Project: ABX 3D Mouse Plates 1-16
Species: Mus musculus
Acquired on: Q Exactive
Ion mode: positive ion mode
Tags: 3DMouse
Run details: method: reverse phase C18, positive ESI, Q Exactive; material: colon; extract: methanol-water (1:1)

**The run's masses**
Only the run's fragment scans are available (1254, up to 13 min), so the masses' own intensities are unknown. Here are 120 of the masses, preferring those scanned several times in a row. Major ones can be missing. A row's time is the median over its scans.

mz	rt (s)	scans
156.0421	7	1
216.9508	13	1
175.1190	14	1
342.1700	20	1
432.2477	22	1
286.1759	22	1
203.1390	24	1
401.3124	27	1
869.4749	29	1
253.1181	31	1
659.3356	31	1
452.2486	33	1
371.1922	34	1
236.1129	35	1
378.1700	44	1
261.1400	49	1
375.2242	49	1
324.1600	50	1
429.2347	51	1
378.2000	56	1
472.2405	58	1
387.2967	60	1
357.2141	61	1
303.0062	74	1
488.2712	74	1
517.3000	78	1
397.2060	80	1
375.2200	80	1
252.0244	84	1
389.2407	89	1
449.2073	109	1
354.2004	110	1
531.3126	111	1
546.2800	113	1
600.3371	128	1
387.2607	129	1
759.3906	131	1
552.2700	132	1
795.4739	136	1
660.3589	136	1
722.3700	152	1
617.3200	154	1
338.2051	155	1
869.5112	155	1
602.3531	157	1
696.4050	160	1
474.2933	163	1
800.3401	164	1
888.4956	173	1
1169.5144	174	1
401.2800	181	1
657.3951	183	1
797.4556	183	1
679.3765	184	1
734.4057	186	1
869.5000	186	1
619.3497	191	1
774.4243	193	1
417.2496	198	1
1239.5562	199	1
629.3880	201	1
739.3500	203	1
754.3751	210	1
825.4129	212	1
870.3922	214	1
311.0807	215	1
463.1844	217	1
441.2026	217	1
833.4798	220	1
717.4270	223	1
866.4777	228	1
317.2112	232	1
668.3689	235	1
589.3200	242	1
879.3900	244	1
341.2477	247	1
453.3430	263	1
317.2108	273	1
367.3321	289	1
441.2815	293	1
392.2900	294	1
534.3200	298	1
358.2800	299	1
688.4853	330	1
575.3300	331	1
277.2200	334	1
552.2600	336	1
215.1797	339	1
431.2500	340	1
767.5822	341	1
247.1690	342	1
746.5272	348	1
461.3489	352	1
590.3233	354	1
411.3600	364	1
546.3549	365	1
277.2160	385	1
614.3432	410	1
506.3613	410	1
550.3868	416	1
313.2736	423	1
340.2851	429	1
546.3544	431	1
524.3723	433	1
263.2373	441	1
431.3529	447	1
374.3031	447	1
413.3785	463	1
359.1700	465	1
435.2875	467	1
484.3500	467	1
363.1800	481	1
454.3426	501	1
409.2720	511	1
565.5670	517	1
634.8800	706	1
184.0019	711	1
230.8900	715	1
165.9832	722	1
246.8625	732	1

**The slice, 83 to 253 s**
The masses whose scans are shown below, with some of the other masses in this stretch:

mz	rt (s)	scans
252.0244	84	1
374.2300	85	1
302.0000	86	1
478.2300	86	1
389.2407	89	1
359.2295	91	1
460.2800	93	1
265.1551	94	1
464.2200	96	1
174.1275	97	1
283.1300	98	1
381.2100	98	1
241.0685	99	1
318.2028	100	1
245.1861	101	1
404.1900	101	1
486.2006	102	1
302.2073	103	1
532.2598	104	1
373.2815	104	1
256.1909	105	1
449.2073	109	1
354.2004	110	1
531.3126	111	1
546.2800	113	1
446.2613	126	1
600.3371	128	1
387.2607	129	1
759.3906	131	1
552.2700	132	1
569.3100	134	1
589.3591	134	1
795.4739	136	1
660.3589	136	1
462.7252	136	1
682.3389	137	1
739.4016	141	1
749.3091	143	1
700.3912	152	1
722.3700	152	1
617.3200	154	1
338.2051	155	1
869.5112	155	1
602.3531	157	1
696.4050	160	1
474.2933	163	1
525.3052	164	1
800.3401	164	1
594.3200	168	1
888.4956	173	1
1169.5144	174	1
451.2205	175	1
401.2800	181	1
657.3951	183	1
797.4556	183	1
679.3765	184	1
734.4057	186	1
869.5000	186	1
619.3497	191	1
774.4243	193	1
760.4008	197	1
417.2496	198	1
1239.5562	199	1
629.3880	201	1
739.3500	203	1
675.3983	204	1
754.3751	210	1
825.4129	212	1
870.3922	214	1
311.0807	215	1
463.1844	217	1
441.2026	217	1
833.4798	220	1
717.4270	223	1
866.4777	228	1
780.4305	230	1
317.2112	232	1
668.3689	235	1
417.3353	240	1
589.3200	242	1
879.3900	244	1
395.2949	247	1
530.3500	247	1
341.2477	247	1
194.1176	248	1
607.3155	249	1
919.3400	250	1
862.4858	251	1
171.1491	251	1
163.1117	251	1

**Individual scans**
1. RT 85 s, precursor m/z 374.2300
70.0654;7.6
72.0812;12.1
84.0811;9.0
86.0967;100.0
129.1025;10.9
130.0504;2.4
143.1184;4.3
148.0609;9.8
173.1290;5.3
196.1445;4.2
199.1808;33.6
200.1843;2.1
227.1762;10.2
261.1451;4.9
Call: Tentatively Ile-Ile-Glu, CCC(C)C(N)C(=O)NC(C(=O)NC(CCC(=O)O)C(=O)O)C(C)CC or a related isomer (C17H31N3O6, [M+H]+).
Fragment ions: 70.0654 = C4H8N+; 72.0812 = C4H10N+; 84.0811 = C5H10N+; 86.0967 = C5H12N+; 129.1025 = C6H13N2O+; 143.1184 = C7H15N2O+; 148.0609 = C5H10NO4+; 173.1290 = C8H17N2O2+; 196.1445 = C10H18N3O+; 199.1808 = C11H23N2O+; 227.1762 = C12H23N2O2+; 261.1451 = C11H21N2O5+
Chance of each structure for C17H31N3O6 [M+H]+: Ile-Ile-Glu, CCC(C)C(N)C(=O)NC(C(=O)NC(CCC(=O)O)C(=O)O)C(C)CC (16%); Leu-Leu-Glu, CC(C)CC(N)C(=O)NC(CC(C)C)C(=O)NC(CCC(=O)O)C(=O)O (10%); Ile-Leu-Glu, CCC(C)C(N)C(=O)NC(CC(C)C)C(=O)NC(CCC(=O)O)C(=O)O (7%); Leu-Ile-Glu, CCC(C)C(NC(=O)C(N)CC(C)C)C(=O)NC(CCC(=O)O)C(=O)O (5%); something else (62%)

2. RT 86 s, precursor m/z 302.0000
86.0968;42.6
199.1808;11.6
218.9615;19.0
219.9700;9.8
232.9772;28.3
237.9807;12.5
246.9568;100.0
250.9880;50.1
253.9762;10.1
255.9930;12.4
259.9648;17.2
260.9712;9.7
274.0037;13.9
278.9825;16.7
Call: Reads as inorganic or metal-containing ion.

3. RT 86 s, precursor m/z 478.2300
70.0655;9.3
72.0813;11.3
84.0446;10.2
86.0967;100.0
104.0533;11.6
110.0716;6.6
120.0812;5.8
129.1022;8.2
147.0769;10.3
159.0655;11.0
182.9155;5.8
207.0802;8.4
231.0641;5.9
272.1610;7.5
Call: Low-mass fragments fit 147.0769 C5H11N2O3+, 120.0812 C8H10N+, 110.0716 C5H8N3+, 86.0967 C5H12N+, 84.0446 C4H6NO+, 72.0813 C4H10N+, 70.0655 C4H8N+. Often a marker: 86.0967 (leucine or isoleucine immonium); isomers are possible.

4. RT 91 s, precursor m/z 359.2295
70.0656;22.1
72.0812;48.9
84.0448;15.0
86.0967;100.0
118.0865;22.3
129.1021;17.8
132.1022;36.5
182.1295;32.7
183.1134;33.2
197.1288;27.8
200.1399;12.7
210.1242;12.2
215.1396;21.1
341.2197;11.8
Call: Tentatively Gln-Val-Leu, CC(C)CC(NC(=O)C(NC(=O)C(N)CCC(N)=O)C(C)C)C(=O)O or a related isomer (C16H30N4O5, [M+H]+).
Fragment ions: 70.0656 = C4H8N+; 72.0812 = C4H10N+; 84.0448 = C4H6NO+; 86.0967 = C5H12N+; 118.0865 = C5H12NO2+; 129.1021 = C6H13N2O+; 132.1022 = C6H14NO2+; 182.1295 = C9H16N3O+; 183.1134 = C9H15N2O2+; 197.1288 = C10H17N2O2+; 200.1399 = C9H18N3O2+; 210.1242 = C10H16N3O2+; 215.1396 = C10H19N2O3+; 341.2197 = C16H29N4O4+ (H2O lost)
Chance of each structure for C16H30N4O5 [M+H]+: Gln-Val-Leu, CC(C)CC(NC(=O)C(NC(=O)C(N)CCC(N)=O)C(C)C)C(=O)O (18%); Gln-Val-Ile, CCC(C)C(NC(=O)C(NC(=O)C(N)CCC(N)=O)C(C)C)C(=O)O (10%); Gln-Leu-Val, CC(C)CC(NC(=O)C(N)CCC(N)=O)C(=O)NC(C(=O)O)C(C)C (5%); something else (67%)

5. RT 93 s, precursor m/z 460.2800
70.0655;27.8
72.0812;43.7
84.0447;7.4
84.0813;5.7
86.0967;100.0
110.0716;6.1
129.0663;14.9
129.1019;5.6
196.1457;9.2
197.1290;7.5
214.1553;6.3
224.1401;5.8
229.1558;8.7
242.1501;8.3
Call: Best ion formula, uncertain: C23H43NO6P+. The call may need more than this one scan.
Fragment ions: 70.0655 = C4H8N+; 72.0812 = C4H10N+; 84.0447 = C4H6NO+; 84.0813 = C5H10N+; 86.0967 = C5H12N+

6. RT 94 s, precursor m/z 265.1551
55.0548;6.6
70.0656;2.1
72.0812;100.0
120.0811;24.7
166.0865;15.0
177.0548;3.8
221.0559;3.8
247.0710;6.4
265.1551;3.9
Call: [M+H]+ of C14H20N2O3; probably Valylphenylalanine, CC(C)C(N)C(=O)NC(Cc1ccccc1)C(=O)O or a near isomer. Class: Carboxylic acids and derivatives.
Fragment ions: 55.0548 = C4H7+; 72.0812 = C4H10N+; 120.0811 = C8H10N+; 166.0865 = C9H12NO2+ (C5H9NO lost); 265.1551 = precursor

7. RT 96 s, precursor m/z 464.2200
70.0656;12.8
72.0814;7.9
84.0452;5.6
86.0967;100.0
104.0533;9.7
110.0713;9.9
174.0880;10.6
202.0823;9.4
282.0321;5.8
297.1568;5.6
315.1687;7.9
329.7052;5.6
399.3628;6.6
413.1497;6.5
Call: Best ion formula, uncertain: C18H34N5O7S+. This scan alone may not settle the call.
Fragment ions: 70.0656 = C4H8N+; 72.0814 = C4H10N+; 84.0452 = C4H6NO+; 86.0967 = C5H12N+; 104.0533 = C4H10NS+; 110.0713 = C5H8N3+; 174.0880 = C6H12N3O3+; 202.0823 = C7H12N3O4+; 297.1568 = C13H21N4O4+
Chance of each structure for C18H33N5O7S [M+H]+: CCC(C)C(NC(=O)C(CO)NC(=O)C(N)CC(N)=O)C(=O)NC(CCSC)C(=O)O (in silico) (6%); CSCCC(NC(=O)C(CC(C)C)NC(=O)C(CO)NC(=O)C(N)CC(N)=O)C(=O)O (in silico) (4%); something else (90%)

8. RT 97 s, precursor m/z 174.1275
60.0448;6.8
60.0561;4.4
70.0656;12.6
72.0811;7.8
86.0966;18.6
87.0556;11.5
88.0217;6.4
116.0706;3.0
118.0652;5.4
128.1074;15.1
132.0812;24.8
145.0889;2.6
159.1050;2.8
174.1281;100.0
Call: C12H16N+; most likely C12H15N as [M+H]+. No structure assigned.
Fragment ions: 70.0656 = C4H8N+; 72.0811 = C4H10N+; 86.0966 = C5H12N+ (C7H4 lost); 118.0652 = C8H8N+ (C4H8 lost); 132.0812 = C9H10N+ (C3H6 lost); 145.0889 = C10H11N+•; 159.1050 = C11H13N+•; 174.1281 = precursor
Chance of each structure for C12H15N [M+H]+: 2,2,4-Trimethyl-1,2-dihydroquinoline, CC1=CC(C)(C)Nc2ccccc21 (17%); something else (83%)

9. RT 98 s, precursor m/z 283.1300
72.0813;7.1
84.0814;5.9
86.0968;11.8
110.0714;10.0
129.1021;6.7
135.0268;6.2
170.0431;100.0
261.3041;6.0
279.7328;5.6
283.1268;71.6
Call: Low-mass fragments fit 110.0714 C5H8N3+, 86.0968 C5H12N+, 84.0814 C5H10N+, 72.0813 C4H10N+.

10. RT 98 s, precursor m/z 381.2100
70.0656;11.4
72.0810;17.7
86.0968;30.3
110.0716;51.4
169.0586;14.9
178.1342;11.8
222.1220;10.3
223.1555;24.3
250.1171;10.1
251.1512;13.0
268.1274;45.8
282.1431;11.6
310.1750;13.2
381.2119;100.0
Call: C16H30N4NaO5+; most likely C16H30N4O5 as [M+Na]+. No structure assigned.
Fragment ions: 70.0656 = C4H8N+; 72.0810 = C4H10N+; 86.0968 = C5H12N+; 110.0716 = C5H8N3+; 169.0586 = C5H10N2NaO3+; 178.1342 = C10H16N3+; 222.1220 = C9H17N3NaO2+; 250.1171 = C10H17N3NaO3+; 268.1274 = C10H19N3NaO4+; 282.1431 = C11H21N3NaO4+ (C5H9NO lost); 310.1750 = C13H25N3NaO4+ (C3H5NO lost); 381.2119 = precursor

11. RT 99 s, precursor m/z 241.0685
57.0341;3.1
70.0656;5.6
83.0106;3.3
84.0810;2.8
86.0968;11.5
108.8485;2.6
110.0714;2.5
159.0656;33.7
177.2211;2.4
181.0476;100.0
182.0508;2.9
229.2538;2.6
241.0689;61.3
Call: Losses from the precursor: C2H4O2 to 181.0476. Low-mass fragments fit 70.0656 C4H8N+.

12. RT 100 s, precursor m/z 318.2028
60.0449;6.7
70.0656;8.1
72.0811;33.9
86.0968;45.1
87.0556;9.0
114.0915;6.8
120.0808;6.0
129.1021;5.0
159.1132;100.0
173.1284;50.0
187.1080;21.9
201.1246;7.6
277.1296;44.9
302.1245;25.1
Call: C14H28N3O5+; most likely C14H27N3O5 as [M+H]+. No structure assigned. Class: Carboxylic acids and derivatives.
Fragment ions: 60.0449 = C2H6NO+; 70.0656 = C4H8N+; 72.0811 = C4H10N+; 86.0968 = C5H12N+; 87.0556 = C3H7N2O+; 114.0915 = C6H12NO+; 120.0808 = C8H10N+; 129.1021 = C6H13N2O+; 159.1132 = C7H15N2O2+; 173.1284 = C8H17N2O2+; 187.1080 = C8H15N2O3+; 201.1246 = C9H17N2O3+
Chance of each structure for C14H27N3O5 [M+H]+: Ser-Val-Ile, CCC(C)C(NC(=O)C(NC(=O)C(N)CO)C(C)C)C(=O)O (20%); Ser-Val-Leu, CC(C)CC(NC(=O)C(NC(=O)C(N)CO)C(C)C)C(=O)O (15%); Ser-Leu-Val, CC(C)CC(NC(=O)C(N)CO)C(=O)NC(C(=O)O)C(C)C (7%); something else (58%)

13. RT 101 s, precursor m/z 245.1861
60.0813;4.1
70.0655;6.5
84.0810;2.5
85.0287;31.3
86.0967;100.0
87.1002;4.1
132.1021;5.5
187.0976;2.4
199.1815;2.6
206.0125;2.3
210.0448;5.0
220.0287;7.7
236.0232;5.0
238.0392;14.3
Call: Tentatively Leucylleucine, CC(C)CC(N)C(=O)NC(CC(C)C)C(=O)O or a related isomer (C12H24N2O3, [M+H]+). Class: Carboxylic acids and derivatives.
Fragment ions: 60.0813 = C3H10N+; 70.0655 = C4H8N+; 85.0287 = C4H5O2+; 86.0967 = C5H12N+; 132.1021 = C6H14NO2+

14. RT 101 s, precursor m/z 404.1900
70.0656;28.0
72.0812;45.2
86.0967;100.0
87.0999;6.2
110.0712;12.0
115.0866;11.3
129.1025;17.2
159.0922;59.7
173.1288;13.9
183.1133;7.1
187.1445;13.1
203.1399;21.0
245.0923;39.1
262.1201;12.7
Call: Low-mass fragments fit 173.1288 C8H17N2O2+, 159.0922 C10H11N2+, 129.1025 C6H13N2O+, 115.0866 C5H11N2O+, 110.0712 C5H8N3+, 86.0967 C5H12N+, 72.0812 C4H10N+, 70.0656 C4H8N+. Often a marker: 159.0922 (tryptophan immonium), 86.0967 (leucine or isoleucine immonium), 70.0656 (proline immonium); isomers are possible.

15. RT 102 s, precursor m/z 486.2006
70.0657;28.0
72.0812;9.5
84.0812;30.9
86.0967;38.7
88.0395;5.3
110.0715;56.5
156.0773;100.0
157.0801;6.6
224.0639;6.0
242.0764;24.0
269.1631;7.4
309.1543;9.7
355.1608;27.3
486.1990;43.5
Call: C18H33N5NaO7S+; most likely C18H33N5O7S as [M+Na]+. No structure assigned. Another ion of the same compound would help confirm this.
Fragment ions: 70.0657 = C4H8N+; 72.0812 = C4H10N+; 84.0812 = C5H10N+; 86.0967 = C5H12N+; 88.0395 = C3H6NO2+; 110.0715 = C5H8N3+; 156.0773 = C6H10N3O2+; 269.1631 = C15H22N2NaO+; 309.1543 = C12H22N4NaO4+; 486.1990 = precursor

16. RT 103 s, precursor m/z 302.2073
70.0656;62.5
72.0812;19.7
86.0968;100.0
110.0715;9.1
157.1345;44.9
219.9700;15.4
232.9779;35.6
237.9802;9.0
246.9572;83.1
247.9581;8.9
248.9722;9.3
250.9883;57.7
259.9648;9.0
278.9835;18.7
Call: C14H28N3O4+; most likely C14H27N3O4 as [M+H]+. No structure assigned. This scan alone may not settle the call.
Fragment ions: 70.0656 = C4H8N+; 72.0812 = C4H10N+; 86.0968 = C5H12N+; 110.0715 = C5H8N3+; 157.1345 = C8H17N2O+
Chance of each structure for C14H27N3O4 [M+H]+: Ala-Ile-Val, CCC(C)C(NC(=O)C(C)N)C(=O)NC(C(=O)O)C(C)C (10%); Ala-Leu-Val, CC(C)CC(NC(=O)C(C)N)C(=O)NC(C(=O)O)C(C)C (5%); something else (85%)

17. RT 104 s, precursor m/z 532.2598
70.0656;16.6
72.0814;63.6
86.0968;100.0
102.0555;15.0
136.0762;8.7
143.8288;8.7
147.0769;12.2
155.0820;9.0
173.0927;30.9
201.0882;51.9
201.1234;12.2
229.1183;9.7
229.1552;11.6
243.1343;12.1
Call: Best ion formula, uncertain: C22H38N5O10+.
Fragment ions: 70.0656 = C4H8N+; 72.0814 = C4H10N+; 86.0968 = C5H12N+; 102.0555 = C4H8NO2+; 136.0762 = C8H10NO+; 147.0769 = C5H11N2O3+; 155.0820 = C7H11N2O2+; 173.0927 = C7H13N2O3+; 201.0882 = C8H13N2O4+; 201.1234 = C9H17N2O3+; 229.1183 = C10H17N2O4+; 229.1552 = C11H21N2O3+; 243.1343 = C11H19N2O4+

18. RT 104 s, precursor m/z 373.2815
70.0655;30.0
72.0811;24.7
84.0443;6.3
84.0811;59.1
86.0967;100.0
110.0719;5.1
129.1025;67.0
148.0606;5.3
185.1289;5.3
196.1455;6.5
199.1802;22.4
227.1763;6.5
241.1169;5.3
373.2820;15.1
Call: Tentatively Lys-Ile-Leu, CCC(C)C(NC(=O)C(N)CCCCN)C(=O)NC(CC(C)C)C(=O)O or a related isomer (C18H36N4O4, [M+H]+). Class: Polypeptides.
Fragment ions: 70.0655 = C4H8N+; 72.0811 = C4H10N+; 84.0443 = C4H6NO+; 84.0811 = C5H10N+; 86.0967 = C5H12N+; 110.0719 = C5H8N3+; 129.1025 = C6H13N2O+; 148.0606 = C5H10NO4+; 185.1289 = C9H17N2O2+; 196.1455 = C10H18N3O+; 199.1802 = C11H23N2O+; 227.1763 = C12H23N2O2+; 373.2820 = precursor

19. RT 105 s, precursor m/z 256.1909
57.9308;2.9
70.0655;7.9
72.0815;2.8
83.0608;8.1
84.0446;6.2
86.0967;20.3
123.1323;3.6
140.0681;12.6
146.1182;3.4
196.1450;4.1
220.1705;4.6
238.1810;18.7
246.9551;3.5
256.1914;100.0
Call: Best ion formula, uncertain: C14H26NO3+.
Fragment ions: 70.0655 = C4H8N+; 72.0815 = C4H10N+; 84.0446 = C4H6NO+; 86.0967 = C5H12N+; 146.1182 = C7H16NO2+; 220.1705 = C14H22NO+ (2 H2O lost); 238.1810 = C14H24NO2+ (H2O lost); 256.1914 = precursor

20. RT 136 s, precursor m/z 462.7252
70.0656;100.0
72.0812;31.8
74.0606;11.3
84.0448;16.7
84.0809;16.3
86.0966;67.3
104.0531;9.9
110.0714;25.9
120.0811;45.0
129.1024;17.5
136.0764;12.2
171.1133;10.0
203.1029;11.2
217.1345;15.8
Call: Low-mass fragments fit 171.1133 C8H15N2O2+, 136.0764 C8H10NO+, 129.1024 C6H13N2O+, 120.0811 C8H10N+, 110.0714 C5H8N3+, 86.0966 C5H12N+, 84.0809 C5H10N+, 84.0448 C4H6NO+, 74.0606 C3H8NO+, 72.0812 C4H10N+, 70.0656 C4H8N+. Often a marker: 120.0811 (phenylalanine immonium), 110.0714 (histidine immonium), 86.0966 (leucine or isoleucine immonium); isomers are possible.

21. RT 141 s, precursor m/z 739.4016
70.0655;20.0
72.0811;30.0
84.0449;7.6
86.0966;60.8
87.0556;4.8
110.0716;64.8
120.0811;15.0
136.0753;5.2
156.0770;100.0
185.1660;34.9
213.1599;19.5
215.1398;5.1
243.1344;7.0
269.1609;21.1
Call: Low-mass fragments fit 156.0770 C6H10N3O2+, 120.0811 C8H10N+, 110.0716 C5H8N3+, 86.0966 C5H12N+, 84.0449 C4H6NO+, 72.0811 C4H10N+, 70.0655 C4H8N+. Often a marker: 120.0811 (phenylalanine immonium), 110.0716 (histidine immonium), 86.0966 (leucine or isoleucine immonium); isomers are possible.

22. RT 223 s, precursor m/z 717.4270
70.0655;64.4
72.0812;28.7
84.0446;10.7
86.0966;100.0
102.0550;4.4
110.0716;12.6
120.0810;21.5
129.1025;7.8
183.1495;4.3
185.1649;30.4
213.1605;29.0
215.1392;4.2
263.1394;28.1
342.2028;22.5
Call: Low-mass fragments fit 129.1025 C6H13N2O+, 120.0810 C8H10N+, 110.0716 C5H8N3+, 86.0966 C5H12N+, 84.0446 C4H6NO+, 72.0812 C4H10N+, 70.0655 C4H8N+. Often a marker: 120.0810 (phenylalanine immonium), 86.0966 (leucine or isoleucine immonium), 70.0655 (proline immonium); isomers are possible.

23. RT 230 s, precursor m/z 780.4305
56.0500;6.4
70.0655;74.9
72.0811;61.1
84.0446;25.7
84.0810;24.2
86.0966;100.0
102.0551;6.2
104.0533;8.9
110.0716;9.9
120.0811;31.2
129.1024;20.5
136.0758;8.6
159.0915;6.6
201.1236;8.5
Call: Low-mass fragments fit 159.0915 C10H11N2+, 129.1024 C6H13N2O+, 120.0811 C8H10N+, 110.0716 C5H8N3+, 102.0551 C4H8NO2+, 86.0966 C5H12N+, 84.0810 C5H10N+, 84.0446 C4H6NO+, 72.0811 C4H10N+, 70.0655 C4H8N+, 56.0500 C3H6N+. Often a marker: 120.0811 (phenylalanine immonium), 86.0966 (leucine or isoleucine immonium), 84.0810 (lysine or pipecolate immonium); isomers are possible.

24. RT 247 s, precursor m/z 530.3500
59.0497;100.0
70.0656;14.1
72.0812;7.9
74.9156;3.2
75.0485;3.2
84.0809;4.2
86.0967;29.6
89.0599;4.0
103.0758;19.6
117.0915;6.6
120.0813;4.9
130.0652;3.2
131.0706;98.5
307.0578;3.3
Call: Tentative formulas, best first: C31H48NO6+, score 0.21; C28H52NO6S+, score 0.12. Low-mass fragments fit 131.0706 C6H11O3+, 117.0915 C6H13O2+, 103.0758 C5H11O2+, 86.0967 C5H12N+, 72.0812 C4H10N+, 70.0656 C4H8N+, 59.0497 C3H7O+. Often a marker: 86.0967 (leucine or isoleucine immonium); isomers are possible.

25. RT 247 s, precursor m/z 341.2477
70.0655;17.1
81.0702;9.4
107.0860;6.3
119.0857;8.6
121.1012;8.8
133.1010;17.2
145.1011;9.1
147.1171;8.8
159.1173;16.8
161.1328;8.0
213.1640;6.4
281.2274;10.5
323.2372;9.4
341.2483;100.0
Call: Losses from the precursor: H2O to 323.2372, C2H4O2 to 281.2274. Low-mass fragments fit 161.1328 C12H17+, 159.1173 C12H15+, 147.1171 C11H15+, 145.1011 C11H13+, 133.1010 C10H13+, 121.1012 C9H13+, 119.0857 C9H11+, 107.0860 C8H11+, 81.0702 C6H9+, 70.0655 C4H8N+. Often a marker: 70.0655 (proline immonium); isomers are possible.

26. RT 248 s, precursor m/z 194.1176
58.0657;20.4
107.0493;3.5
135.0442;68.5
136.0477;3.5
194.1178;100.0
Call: Tentatively (4-carboxyphenyl)methyl-trimethylazanium, C[N+](C)(C)Cc1ccc(C(=O)O)cc1 (C11H16NO2, [M]+).
Fragment ions: 58.0657 = C3H8N+; 107.0493 = C7H7O+ (C4H9NO lost); 135.0442 = C8H7O2+ (C3H9N lost); 194.1178 = precursor
Chance of each structure for C11H16NO2 [M]+: (4-carboxyphenyl)methyl-trimethylazanium, C[N+](C)(C)Cc1ccc(C(=O)O)cc1 (58%); (3-carboxyphenyl)methyl-trimethylazanium, C[N+](C)(C)Cc1cccc(C(=O)O)c1 (6%); something else (36%)

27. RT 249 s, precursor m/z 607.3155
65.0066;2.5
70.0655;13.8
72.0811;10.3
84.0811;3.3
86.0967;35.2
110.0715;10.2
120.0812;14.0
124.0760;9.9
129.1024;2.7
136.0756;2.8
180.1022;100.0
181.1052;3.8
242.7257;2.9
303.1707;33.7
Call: Best ion formula, uncertain: C33H43N4O7+. Class: Tetrapyrroles and derivatives.
Fragment ions: 70.0655 = C4H8N+; 72.0811 = C4H10N+; 86.0967 = C5H12N+; 110.0715 = C5H8N3+; 120.0812 = C8H10N+; 124.0760 = C7H10NO+; 180.1022 = C10H14NO2+; 303.1707 = C17H23N2O3+

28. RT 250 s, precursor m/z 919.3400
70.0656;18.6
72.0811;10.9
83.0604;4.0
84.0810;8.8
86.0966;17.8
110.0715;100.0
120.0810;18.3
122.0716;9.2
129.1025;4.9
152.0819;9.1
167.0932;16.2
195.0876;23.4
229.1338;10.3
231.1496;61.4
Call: Low-mass fragments fit 152.0819 C7H10N3O+, 122.0716 C6H8N3+, 120.0810 C8H10N+, 110.0715 C5H8N3+, 86.0966 C5H12N+, 84.0810 C5H10N+, 72.0811 C4H10N+, 70.0656 C4H8N+. Often a marker: 120.0810 (phenylalanine immonium), 110.0715 (histidine immonium), 86.0966 (leucine or isoleucine immonium); isomers are possible.

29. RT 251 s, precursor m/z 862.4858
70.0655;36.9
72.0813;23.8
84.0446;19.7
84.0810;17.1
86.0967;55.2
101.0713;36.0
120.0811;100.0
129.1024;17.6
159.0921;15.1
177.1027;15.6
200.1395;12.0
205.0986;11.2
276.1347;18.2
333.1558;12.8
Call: Best ion formula, uncertain: C44H64N9O9+.
Fragment ions: 70.0655 = C4H8N+; 72.0813 = C4H10N+; 84.0446 = C4H6NO+; 84.0810 = C5H10N+; 86.0967 = C5H12N+; 101.0713 = C4H9N2O+; 120.0811 = C8H10N+; 129.1024 = C6H13N2O+; 159.0921 = C10H11N2+; 177.1027 = C10H13N2O+; 200.1395 = C9H18N3O2+; 276.1347 = C14H18N3O3+

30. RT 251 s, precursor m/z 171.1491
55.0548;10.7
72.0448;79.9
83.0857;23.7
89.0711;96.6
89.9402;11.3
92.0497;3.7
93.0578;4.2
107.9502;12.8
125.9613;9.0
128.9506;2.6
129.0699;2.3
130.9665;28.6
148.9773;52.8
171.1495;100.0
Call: Tentatively 3-Cyclohexyl-1,1-dimethylurea, CN(C)C(=O)NC1CCCCC1 or a related isomer (C9H18N2O, [M+H]+).
Fragment ions: 55.0548 = C4H7+; 72.0448 = C3H6NO+ (C6H13N lost); 83.0857 = C6H11+ (C3H8N2O lost); 89.0711 = C3H9N2O+ (C6H10 lost); 171.1495 = precursor
Chance of each structure for C9H18N2O [M+H]+: 3-Cyclohexyl-1,1-dimethylurea, CN(C)C(=O)NC1CCCCC1 (35%); something else (65%)

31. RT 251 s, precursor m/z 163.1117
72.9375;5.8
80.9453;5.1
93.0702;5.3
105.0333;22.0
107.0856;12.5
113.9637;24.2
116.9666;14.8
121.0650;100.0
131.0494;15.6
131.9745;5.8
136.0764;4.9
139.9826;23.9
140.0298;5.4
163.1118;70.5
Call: C11H15O+; most likely C11H14O as [M+H]+. No structure assigned.
Fragment ions: 93.0702 = C7H9+ (C4H6O lost); 105.0333 = C7H5O+ (C4H10 lost); 107.0856 = C8H11+ (C3H4O lost); 121.0650 = C8H9O+ (C3H6 lost); 163.1118 = precursor
Chance of each structure for C11H14O [M+H]+: 4'-Isopropylacetophenone, CC(=O)c1ccc(C(C)C)cc1 (44%); something else (56%)

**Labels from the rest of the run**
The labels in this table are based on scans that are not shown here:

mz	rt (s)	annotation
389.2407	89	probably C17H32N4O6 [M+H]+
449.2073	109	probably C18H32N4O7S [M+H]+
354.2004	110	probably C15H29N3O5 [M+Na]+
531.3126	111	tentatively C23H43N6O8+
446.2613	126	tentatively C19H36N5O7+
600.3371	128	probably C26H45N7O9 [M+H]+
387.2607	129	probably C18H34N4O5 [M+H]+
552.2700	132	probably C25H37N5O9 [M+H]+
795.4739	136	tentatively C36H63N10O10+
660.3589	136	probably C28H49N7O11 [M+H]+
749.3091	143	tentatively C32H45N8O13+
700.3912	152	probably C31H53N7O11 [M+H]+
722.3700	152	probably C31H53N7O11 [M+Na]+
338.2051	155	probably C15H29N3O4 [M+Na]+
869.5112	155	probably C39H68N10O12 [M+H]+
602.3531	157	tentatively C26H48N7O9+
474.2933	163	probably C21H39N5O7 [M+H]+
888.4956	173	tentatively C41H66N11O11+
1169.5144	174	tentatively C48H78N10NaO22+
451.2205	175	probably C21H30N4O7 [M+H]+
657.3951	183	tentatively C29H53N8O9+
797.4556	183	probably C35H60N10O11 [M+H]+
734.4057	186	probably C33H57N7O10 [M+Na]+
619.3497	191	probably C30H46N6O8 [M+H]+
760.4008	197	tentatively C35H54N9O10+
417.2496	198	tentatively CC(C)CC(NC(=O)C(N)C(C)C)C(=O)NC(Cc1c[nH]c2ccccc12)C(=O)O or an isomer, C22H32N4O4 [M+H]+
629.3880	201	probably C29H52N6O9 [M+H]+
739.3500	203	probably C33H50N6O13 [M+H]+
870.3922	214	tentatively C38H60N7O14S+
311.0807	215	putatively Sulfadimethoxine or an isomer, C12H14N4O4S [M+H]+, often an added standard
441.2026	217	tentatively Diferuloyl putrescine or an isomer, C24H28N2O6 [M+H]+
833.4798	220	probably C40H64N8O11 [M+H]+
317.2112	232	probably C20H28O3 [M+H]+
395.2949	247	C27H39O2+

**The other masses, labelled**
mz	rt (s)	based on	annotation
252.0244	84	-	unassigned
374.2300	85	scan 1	tentatively Ile-Ile-Glu or an isomer, C17H31N3O6 [M+H]+
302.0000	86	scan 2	probably an inorganic or metal-containing ion
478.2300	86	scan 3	unassigned
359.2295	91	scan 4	tentatively Gln-Val-Leu or an isomer, C16H30N4O5 [M+H]+
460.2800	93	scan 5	tentatively C23H43NO6P+
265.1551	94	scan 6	likely Valylphenylalanine or an isomer, C14H20N2O3 [M+H]+
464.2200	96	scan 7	tentatively C18H34N5O7S+
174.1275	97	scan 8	probably C12H15N [M+H]+
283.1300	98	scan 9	unassigned
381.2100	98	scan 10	probably C16H30N4O5 [M+Na]+
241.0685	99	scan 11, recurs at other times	unassigned (perhaps background, or a peak's tail)
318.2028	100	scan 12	probably C14H27N3O5 [M+H]+
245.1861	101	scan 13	tentatively Leucylleucine or an isomer, C12H24N2O3 [M+H]+
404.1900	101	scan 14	unassigned
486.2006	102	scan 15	probably C18H33N5O7S [M+Na]+
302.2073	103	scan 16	probably C14H27N3O4 [M+H]+
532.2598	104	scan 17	tentatively C22H38N5O10+
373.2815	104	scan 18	tentatively Lys-Ile-Leu or an isomer, C18H36N4O4 [M+H]+
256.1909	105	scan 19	tentatively C14H26NO3+
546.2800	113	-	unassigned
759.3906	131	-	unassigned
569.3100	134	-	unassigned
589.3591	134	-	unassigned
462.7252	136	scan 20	unassigned
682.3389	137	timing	probably [M+Na]+ of the molecule that gives 660.3589 (C28H49N7O11)
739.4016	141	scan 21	unassigned
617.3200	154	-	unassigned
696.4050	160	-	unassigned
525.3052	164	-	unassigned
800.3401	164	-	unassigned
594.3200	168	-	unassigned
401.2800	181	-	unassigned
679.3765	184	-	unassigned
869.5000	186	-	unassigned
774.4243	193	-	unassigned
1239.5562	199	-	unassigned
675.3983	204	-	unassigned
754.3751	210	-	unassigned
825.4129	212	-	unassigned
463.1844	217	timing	probably [M+Na]+ of the molecule that gives 441.2026 (tentatively Diferuloyl putrescine or an isomer)
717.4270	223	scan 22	unassigned
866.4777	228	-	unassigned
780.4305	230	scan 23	unassigned
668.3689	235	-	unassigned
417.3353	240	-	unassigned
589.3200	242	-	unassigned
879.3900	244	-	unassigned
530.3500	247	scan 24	unassigned
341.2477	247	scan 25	unassigned
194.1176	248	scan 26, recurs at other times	tentatively (4-carboxyphenyl)methyl-trimethylazanium, C11H16NO2 [M]+, usually a lab contaminant (perhaps background, or a peak's tail)
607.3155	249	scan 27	tentatively C33H43N4O7+
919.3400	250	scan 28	unassigned
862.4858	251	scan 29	tentatively C44H64N9O9+
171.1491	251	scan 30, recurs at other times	tentatively 3-Cyclohexyl-1,1-dimethylurea or an isomer, C9H18N2O [M+H]+ (perhaps background, or a peak's tail)
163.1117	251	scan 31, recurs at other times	probably C11H14O [M+H]+ (perhaps background, or a peak's tail)

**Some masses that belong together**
- At 136 s, 2 masses probably come from one molecule, C28H49N7O11: 660.3589 [M+H]+ and 682.3389 [M+Na]+.
- At 217 s, 2 masses probably come from one molecule, tentatively Diferuloyl putrescine or an isomer (C24H28N2O6): 441.2026 [M+H]+ and 463.1844 [M+Na]+.